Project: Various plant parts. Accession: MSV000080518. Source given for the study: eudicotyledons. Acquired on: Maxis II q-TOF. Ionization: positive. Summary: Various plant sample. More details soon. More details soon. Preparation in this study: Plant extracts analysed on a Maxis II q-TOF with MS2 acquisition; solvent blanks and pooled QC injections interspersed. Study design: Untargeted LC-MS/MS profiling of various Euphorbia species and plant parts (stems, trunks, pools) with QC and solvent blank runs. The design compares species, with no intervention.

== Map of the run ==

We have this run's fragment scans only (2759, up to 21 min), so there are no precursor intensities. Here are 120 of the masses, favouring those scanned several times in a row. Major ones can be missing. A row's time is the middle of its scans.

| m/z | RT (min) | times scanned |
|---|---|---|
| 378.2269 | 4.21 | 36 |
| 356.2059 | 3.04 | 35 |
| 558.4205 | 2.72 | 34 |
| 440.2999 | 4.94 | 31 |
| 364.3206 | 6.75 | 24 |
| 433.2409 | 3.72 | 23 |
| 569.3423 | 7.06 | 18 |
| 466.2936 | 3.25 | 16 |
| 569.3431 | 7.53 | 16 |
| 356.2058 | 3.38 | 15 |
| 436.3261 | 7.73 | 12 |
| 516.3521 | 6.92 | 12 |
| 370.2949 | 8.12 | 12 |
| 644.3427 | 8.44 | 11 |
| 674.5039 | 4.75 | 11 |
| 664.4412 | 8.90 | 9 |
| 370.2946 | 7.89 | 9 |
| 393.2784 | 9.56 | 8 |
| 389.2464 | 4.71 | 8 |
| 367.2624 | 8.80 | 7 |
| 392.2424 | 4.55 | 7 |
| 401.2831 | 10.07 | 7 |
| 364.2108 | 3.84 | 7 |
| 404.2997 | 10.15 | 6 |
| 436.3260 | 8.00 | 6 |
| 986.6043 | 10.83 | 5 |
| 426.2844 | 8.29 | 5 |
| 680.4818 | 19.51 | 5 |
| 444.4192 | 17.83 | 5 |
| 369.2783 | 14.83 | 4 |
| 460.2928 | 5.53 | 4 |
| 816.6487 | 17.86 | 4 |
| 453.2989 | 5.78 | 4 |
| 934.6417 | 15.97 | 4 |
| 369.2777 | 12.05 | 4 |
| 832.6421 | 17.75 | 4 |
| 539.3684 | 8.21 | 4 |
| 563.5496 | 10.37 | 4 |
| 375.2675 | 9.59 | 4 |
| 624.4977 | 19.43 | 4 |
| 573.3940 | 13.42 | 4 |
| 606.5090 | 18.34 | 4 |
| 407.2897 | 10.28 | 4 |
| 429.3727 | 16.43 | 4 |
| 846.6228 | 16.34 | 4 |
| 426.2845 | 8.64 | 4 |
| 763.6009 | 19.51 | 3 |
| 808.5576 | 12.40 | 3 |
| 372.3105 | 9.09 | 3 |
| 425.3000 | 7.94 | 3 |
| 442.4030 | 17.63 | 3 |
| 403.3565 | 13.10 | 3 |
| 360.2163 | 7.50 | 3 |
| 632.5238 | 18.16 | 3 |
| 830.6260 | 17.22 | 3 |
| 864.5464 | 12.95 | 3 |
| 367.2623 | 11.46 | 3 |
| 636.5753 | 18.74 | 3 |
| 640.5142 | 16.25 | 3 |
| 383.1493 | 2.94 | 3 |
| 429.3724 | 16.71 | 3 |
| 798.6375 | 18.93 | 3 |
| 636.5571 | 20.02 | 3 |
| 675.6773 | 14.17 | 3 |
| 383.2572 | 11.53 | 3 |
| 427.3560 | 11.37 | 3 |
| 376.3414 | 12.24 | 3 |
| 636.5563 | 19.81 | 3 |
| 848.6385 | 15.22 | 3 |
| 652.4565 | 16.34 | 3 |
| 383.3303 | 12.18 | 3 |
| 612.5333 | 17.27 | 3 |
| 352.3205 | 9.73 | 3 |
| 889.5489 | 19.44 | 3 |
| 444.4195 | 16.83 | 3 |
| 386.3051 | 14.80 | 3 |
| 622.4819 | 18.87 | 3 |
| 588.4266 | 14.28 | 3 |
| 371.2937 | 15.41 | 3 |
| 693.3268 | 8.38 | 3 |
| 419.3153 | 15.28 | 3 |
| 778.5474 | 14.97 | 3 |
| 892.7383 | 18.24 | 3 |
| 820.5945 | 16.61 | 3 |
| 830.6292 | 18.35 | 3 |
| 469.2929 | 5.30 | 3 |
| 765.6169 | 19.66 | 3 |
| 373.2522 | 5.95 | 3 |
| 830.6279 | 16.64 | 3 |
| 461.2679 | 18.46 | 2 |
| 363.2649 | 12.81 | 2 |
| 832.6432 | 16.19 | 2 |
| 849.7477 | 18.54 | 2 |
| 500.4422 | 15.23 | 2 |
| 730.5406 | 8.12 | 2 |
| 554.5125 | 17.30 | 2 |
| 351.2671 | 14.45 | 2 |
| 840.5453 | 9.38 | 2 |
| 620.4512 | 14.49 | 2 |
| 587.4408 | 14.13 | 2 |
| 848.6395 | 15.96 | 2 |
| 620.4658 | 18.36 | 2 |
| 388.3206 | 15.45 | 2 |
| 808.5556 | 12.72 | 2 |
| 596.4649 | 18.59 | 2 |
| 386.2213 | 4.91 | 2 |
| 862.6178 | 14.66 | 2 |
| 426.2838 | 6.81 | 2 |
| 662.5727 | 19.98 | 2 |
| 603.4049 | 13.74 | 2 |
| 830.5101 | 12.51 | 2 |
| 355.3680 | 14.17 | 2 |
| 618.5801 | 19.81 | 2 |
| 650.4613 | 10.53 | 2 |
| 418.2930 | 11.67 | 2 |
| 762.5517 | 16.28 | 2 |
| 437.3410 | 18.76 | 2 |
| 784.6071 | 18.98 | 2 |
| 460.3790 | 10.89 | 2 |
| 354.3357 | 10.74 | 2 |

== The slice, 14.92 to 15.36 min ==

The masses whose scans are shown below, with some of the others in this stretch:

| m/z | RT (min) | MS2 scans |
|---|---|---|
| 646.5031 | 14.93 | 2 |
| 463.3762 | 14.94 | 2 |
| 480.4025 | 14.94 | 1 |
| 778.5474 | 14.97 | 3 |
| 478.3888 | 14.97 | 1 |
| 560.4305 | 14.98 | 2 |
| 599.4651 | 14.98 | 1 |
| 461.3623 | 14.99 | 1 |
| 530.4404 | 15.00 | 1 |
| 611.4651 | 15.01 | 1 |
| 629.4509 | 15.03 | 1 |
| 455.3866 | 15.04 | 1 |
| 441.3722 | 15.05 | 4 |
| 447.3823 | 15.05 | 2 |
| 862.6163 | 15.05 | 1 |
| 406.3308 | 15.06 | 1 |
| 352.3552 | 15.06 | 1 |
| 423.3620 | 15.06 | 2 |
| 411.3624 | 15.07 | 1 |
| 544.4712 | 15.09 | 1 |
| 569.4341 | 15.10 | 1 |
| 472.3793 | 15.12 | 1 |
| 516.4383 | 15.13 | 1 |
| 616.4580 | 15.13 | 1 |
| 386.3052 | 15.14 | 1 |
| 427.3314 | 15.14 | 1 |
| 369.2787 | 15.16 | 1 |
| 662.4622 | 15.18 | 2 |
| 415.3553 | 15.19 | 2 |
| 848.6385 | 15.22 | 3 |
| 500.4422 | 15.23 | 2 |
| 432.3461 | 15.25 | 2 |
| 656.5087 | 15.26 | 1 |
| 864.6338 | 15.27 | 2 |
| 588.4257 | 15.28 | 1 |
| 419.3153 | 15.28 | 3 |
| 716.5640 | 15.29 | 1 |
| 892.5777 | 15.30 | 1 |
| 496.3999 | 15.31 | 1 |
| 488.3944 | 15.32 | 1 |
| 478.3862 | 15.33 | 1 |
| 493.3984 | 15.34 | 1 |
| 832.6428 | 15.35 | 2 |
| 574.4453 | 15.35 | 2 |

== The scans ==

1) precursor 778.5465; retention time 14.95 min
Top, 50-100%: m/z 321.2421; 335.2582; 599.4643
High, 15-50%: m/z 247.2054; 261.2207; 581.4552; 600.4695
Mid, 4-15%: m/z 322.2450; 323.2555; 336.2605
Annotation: Level 3: MGDG 17:3_18:3 | C44H72O10 | [M+NH4]+. Double-bond positions are not determined.
Peak assignments:
247.2054 C17H27O+
261.2207 C18H29O+
321.2421 C20H33O3+
323.2555 C20H35O3+
335.2582 C21H35O3+
581.4552 C38H61O4+
599.4643 C38H63O5+

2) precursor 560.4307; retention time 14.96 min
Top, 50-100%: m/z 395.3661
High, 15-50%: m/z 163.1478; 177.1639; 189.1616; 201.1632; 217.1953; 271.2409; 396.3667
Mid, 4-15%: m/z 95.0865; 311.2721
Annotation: C34H58NO5+; most likely C34H54O5 as [M+NH4]+. No structure assigned. Confidence 0.78.
Peak assignments:
163.1478 C12H19+
177.1639 C13H21+
201.1632 C15H21+
217.1953 C16H25+
271.2409 C20H31+
311.2721 C23H35+
395.3661 C29H47+

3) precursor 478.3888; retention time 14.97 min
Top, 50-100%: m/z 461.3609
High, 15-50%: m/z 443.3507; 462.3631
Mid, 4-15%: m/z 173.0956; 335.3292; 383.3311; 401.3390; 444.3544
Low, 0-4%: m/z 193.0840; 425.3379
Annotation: The ion is C29H52NO4+. Confidence 1.00.
Peak assignments:
173.0956 C12H13O+
335.3292 C23H43O+
383.3311 C27H43O+
401.3390 C27H45O2+ loss of C2H7NO2
443.3507 C29H47O3+ loss of H2O + NH3
461.3609 C29H49O4+ loss of NH3

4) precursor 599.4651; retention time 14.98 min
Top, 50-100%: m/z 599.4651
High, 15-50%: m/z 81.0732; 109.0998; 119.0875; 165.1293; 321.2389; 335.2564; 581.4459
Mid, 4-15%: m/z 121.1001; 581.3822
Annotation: Best ion formula, uncertain: C38H63O5+.

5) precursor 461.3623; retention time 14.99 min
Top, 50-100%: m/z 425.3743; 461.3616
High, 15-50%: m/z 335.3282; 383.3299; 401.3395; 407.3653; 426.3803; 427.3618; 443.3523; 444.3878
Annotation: Best ion formula, uncertain: C29H49O4+.

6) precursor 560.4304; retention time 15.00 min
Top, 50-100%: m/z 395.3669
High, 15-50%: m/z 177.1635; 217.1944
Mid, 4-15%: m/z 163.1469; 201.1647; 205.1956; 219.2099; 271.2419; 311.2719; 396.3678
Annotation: C34H58NO5+; most likely C34H54O5 as [M+NH4]+. No structure assigned. Confidence 0.78.
Peak assignments:
163.1469 C12H19+
177.1635 C13H21+
217.1944 C16H25+
219.2099 C16H27+
271.2419 C20H31+
311.2719 C23H35+
395.3669 C29H47+

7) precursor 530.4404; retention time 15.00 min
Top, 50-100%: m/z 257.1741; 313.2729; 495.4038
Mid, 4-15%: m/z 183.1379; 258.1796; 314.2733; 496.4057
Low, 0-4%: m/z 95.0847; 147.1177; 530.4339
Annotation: Best ion formula, uncertain: C30H60NO6+.
Peak assignments:
183.1379 C11H19O2+
257.1741 C14H25O4+
313.2729 C19H37O3+
495.4038 C30H55O5+ loss of H2O + NH3
530.4339 C30H60NO6+ precursor

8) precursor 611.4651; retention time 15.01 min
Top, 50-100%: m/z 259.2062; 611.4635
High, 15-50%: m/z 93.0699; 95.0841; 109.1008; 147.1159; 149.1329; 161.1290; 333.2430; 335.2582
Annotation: The ion is C39H63O5+. This scan alone may not settle the call.

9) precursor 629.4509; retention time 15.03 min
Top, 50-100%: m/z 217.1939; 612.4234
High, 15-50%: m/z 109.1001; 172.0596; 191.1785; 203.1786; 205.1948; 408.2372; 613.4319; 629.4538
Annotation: Best ion formula, uncertain: C37H61N2O6+. Confidence 0.65.
Peak assignments:
109.1001 C8H13+
172.0596 C7H10NO4+
191.1785 C14H23+
203.1786 C15H23+
205.1948 C15H25+
217.1939 C16H25+
408.2372 C22H34NO6+
612.4234 C37H58NO6+ loss of NH3
613.4319 C37H59NO6+•
629.4538 C37H61N2O6+ precursor

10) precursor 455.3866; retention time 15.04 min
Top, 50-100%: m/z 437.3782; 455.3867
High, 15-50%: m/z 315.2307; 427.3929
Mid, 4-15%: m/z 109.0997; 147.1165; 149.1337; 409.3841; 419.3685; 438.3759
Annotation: The ion is C31H51O2+. Confidence 0.91.
Peak assignments:
315.2307 C21H31O2+
427.3929 C30H51O+ loss of CO
437.3782 C31H49O+ loss of H2O
455.3867 C31H51O2+ precursor

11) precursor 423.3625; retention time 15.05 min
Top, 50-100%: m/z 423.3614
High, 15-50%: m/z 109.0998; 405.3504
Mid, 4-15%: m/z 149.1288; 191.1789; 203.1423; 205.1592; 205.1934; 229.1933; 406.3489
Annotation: Best ion formula, uncertain: C30H47O+. Confidence 0.63.
Peak assignments:
109.0998 C8H13+
191.1789 C14H23+
203.1423 C14H19O+
205.1934 C15H25+
229.1933 C17H25+
405.3504 C30H45+ loss of H2O
423.3614 C30H47O+ precursor

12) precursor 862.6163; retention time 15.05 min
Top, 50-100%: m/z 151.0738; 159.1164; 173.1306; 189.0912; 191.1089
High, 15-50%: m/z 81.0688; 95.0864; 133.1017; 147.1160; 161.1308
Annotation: Low-mass fragments fit 159.1164 C12H15+, 81.0688 C6H9+.

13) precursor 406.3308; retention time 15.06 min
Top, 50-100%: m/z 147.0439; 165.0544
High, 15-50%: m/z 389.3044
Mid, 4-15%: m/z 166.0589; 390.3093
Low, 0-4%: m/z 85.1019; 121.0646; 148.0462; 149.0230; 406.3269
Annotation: Tentatively Hexadecyl 3-(4-hydroxyphenyl)prop-2-enoate, CCCCCCCCCCCCCCCCOC(=O)C=Cc1ccc(O)cc1 or a related isomer (C25H40O3, [M+NH4]+). Confidence 0.65. Class: Cinnamic acids and derivatives.
Peak assignments:
147.0439 C9H7O2+
165.0544 C9H9O3+
389.3044 C25H41O3+ loss of NH3
406.3269 C25H44NO3+ precursor

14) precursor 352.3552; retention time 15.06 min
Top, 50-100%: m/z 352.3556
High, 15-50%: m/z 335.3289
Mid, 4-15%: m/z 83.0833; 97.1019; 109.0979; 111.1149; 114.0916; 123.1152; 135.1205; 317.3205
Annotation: Mass differences fit NH3 to 335.3289. Low-mass fragments fit 114.0916 C6H12NO+.

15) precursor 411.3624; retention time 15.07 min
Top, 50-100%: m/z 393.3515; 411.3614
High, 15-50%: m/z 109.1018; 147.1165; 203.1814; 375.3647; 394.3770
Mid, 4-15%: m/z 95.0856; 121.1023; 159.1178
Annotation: Best ion formula, uncertain: C29H47O+.

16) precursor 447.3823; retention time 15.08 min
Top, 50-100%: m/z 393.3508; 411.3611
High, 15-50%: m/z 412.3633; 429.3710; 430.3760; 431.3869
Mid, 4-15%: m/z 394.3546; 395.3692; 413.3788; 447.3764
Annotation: C29H51O3+; most likely C29H50O3 as [M+H]+. No structure assigned. Confidence 0.94.
Peak assignments:
393.3508 C29H45+ loss of 3 H2O
411.3611 C29H47O+ loss of 2 H2O
429.3710 C29H49O2+ loss of H2O
447.3764 C29H51O3+ precursor

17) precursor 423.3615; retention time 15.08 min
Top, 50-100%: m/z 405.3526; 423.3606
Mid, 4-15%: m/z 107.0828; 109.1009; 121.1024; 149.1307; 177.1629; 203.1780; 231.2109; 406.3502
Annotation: The ion is C30H47O+.

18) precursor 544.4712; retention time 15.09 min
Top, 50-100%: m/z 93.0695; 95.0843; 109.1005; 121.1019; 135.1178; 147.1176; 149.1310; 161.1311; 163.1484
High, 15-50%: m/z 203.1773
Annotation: Low-mass fragments fit 109.1005 C8H13+, 93.0695 C7H9+.

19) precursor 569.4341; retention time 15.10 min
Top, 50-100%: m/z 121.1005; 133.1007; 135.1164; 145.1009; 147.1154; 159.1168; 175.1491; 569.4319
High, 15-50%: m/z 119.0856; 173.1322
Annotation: Tentatively Zeaxanthin, CC(C=CC=C(C)C=CC1=C(C)CC(O)CC1(C)C)=CC=CC=C(C)C=CC=C(C)C=CC1=C(C)CC(O)CC1(C)C or a related isomer (C40H56O2, [M+H]+). Confidence 0.63.
Peak assignments:
119.0856 C9H11+
145.1009 C11H13+
159.1168 C12H15+
569.4319 C40H57O2+ precursor
Structure candidates for C40H56O2 [M+H]+, most likely first:
Zeaxanthin, CC(C=CC=C(C)C=CC1=C(C)CC(O)CC1(C)C)=CC=CC=C(C)C=CC=C(C)C=CC1=C(C)CC(O)CC1(C)C 0.49
something else 0.51

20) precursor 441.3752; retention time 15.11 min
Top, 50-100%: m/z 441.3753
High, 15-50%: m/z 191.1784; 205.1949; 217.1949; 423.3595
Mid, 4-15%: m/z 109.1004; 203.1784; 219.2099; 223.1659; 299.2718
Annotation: Low-mass fragments fit 109.1004 C8H13+.

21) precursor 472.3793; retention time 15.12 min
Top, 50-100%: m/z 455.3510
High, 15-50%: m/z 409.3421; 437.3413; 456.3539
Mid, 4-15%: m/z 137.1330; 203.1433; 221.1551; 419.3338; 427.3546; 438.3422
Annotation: Best ion formula, uncertain: C30H50NO3+. This scan alone may not settle the call. Confidence 0.81.
Peak assignments:
137.1330 C10H17+
203.1433 C14H19O+
427.3546 C29H47O2+ loss of CH3NO
437.3413 C30H45O2+ loss of H2O + NH3
455.3510 C30H47O3+ loss of NH3

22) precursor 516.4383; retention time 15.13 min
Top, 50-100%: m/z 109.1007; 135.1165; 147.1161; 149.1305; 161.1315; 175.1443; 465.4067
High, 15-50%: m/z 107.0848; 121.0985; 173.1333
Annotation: Low-mass fragments fit 109.1007 C8H13+, 107.0848 C8H11+.

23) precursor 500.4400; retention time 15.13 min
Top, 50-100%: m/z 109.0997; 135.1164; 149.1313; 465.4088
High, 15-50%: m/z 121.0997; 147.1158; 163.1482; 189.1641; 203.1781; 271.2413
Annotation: Low-mass fragments fit 163.1482 C12H19+.

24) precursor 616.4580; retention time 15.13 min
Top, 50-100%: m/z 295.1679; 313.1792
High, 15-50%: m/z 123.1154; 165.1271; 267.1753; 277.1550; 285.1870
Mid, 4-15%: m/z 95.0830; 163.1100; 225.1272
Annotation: Low-mass fragments fit 165.1271 C11H17O+.

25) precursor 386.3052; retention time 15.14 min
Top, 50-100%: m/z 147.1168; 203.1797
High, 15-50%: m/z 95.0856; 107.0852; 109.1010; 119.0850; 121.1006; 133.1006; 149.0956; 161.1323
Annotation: C25H40NO2+; most likely C25H36O2 as [M+NH4]+. No structure assigned. Confidence 0.78.
Peak assignments:
95.0856 C7H11+
107.0852 C8H11+
109.1010 C8H13+
119.0850 C9H11+
149.0956 C10H13O+
203.1797 C15H23+

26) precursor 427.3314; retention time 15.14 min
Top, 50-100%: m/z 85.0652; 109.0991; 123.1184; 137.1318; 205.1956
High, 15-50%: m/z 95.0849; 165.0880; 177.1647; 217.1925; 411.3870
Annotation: Best ion formula, uncertain: C27H43N2O2+. This ion alone may not settle the call.

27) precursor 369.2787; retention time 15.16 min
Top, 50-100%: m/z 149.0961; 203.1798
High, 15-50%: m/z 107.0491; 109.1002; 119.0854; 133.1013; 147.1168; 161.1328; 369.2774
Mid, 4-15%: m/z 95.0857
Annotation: Appears at about the same time as scan 25, and together they fit one molecule, C25H36O2, as [M+NH4]+ there and [M+H]+ here. So this ion is probably C25H37O2+.
Peak assignments:
95.0857 C7H11+
107.0491 C7H7O+
109.1002 C8H13+
119.0854 C9H11+
149.0961 C10H13O+
369.2774 C25H37O2+ precursor

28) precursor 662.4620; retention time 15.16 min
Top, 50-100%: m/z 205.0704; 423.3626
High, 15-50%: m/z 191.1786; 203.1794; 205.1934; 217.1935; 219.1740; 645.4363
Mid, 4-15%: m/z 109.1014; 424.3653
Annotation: C38H64NO8+; most likely C38H60O8 as [M+NH4]+. No structure assigned. Confidence 0.96.
Peak assignments:
109.1014 C8H13+
191.1786 C14H23+
203.1794 C15H23+
205.0704 C8H13O6+
205.1934 C15H25+
217.1935 C16H25+
219.1740 C15H23O+
423.3626 C30H47O+
645.4363 C38H61O8+ loss of NH3

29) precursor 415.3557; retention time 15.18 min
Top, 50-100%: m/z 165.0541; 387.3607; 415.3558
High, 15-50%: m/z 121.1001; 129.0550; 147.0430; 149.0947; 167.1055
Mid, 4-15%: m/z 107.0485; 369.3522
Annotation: The ion is C28H47O2+. This scan alone may not settle the call. Confidence 0.96.
Peak assignments:
107.0485 C7H7O+
147.0430 C9H7O2+
149.0947 C10H13O+
167.1055 C10H15O2+
387.3607 C27H47O+ loss of CO
415.3558 C28H47O2+ precursor

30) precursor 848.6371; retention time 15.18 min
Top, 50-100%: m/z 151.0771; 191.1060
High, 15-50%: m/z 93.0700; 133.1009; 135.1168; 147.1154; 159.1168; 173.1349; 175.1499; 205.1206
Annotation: Low-mass fragments fit 159.1168 C12H15+, 93.0700 C7H9+.

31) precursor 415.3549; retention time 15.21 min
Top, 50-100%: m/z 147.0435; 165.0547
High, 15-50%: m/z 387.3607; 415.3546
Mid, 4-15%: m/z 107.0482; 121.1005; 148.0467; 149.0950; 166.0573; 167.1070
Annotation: Mass differences fit CO to 387.3607.

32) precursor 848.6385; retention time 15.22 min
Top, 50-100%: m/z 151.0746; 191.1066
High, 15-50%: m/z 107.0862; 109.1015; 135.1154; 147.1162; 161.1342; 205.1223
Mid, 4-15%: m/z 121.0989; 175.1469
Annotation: Low-mass fragments fit 109.1015 C8H13+.

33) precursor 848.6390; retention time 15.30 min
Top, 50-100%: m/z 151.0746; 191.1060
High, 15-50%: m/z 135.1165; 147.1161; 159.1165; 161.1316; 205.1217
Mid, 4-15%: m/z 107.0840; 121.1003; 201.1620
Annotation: Low-mass fragments fit 159.1165 C12H15+.

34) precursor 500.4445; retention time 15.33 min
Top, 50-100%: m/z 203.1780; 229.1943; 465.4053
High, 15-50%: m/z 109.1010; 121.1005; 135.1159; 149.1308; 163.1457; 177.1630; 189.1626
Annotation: Best ion formula, uncertain: C33H58NO2+. Confidence 0.65.
Peak assignments:
109.1010 C8H13+
177.1630 C13H21+
189.1626 C14H21+
203.1780 C15H23+
229.1943 C17H25+
465.4053 C33H53O+ loss of H2O + NH3

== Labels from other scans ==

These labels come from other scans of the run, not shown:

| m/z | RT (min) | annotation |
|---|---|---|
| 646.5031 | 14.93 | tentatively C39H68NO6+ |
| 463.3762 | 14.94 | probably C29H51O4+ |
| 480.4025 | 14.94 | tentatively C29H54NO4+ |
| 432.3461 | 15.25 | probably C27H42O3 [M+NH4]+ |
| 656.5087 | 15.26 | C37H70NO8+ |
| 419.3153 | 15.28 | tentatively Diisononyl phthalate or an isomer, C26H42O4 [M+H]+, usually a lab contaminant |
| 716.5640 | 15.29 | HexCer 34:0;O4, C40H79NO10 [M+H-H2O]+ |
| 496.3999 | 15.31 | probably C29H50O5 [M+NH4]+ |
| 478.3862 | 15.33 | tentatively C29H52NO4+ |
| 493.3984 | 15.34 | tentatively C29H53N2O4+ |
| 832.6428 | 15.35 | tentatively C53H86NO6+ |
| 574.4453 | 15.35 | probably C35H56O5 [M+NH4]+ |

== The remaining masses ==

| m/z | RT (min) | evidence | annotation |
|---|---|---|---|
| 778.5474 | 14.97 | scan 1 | MGDG 17:3_18:3, C44H72O10 [M+NH4]+ |
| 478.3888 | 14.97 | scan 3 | C29H52NO4+ |
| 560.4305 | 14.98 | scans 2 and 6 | probably C34H54O5 [M+NH4]+ |
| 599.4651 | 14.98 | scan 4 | tentatively C38H63O5+ |
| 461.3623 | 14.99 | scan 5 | tentatively C29H49O4+ |
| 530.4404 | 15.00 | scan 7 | tentatively C30H60NO6+ |
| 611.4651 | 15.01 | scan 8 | probably C39H63O5+ |
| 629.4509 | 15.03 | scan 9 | tentatively C37H61N2O6+ |
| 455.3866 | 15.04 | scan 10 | C31H51O2+ |
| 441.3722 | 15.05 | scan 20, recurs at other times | not assigned (perhaps background, or a peak's tail) |
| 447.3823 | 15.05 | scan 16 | probably C29H50O3 [M+H]+ |
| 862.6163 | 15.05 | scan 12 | not assigned |
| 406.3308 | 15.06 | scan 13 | tentatively Hexadecyl 3-(4-hydroxyphenyl)prop-2-enoate or an isomer, C25H40O3 [M+NH4]+ |
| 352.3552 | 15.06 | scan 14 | not assigned |
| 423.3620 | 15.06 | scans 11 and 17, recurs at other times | tentatively C30H47O+ (perhaps background, or a peak's tail) |
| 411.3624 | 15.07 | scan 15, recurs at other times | tentatively C29H47O+ (perhaps background, or a peak's tail) |
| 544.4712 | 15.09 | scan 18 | not assigned |
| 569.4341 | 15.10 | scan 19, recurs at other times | tentatively Zeaxanthin or an isomer, C40H56O2 [M+H]+ (perhaps background, or a peak's tail) |
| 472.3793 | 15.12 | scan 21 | tentatively C30H50NO3+ |
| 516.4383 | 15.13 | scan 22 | not assigned |
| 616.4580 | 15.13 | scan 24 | not assigned |
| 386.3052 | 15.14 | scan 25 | probably C25H36O2 [M+NH4]+ |
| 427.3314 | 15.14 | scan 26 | tentatively C27H43N2O2+ |
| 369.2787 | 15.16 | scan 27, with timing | probably [M+H]+ of the molecule that gives 386.3052 (C25H36O2) |
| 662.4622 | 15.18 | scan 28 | probably C38H60O8 [M+NH4]+ |
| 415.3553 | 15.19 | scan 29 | probably C28H47O2+ |
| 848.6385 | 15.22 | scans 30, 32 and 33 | not assigned |
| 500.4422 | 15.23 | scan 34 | tentatively C33H58NO2+ |
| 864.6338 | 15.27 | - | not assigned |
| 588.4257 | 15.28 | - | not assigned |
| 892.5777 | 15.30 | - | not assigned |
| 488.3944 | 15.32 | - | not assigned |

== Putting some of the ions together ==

- At 15.14 min, 2 masses probably come from one molecule, C25H36O2: 386.3052 [M+NH4]+ and 369.2787 [M+H]+.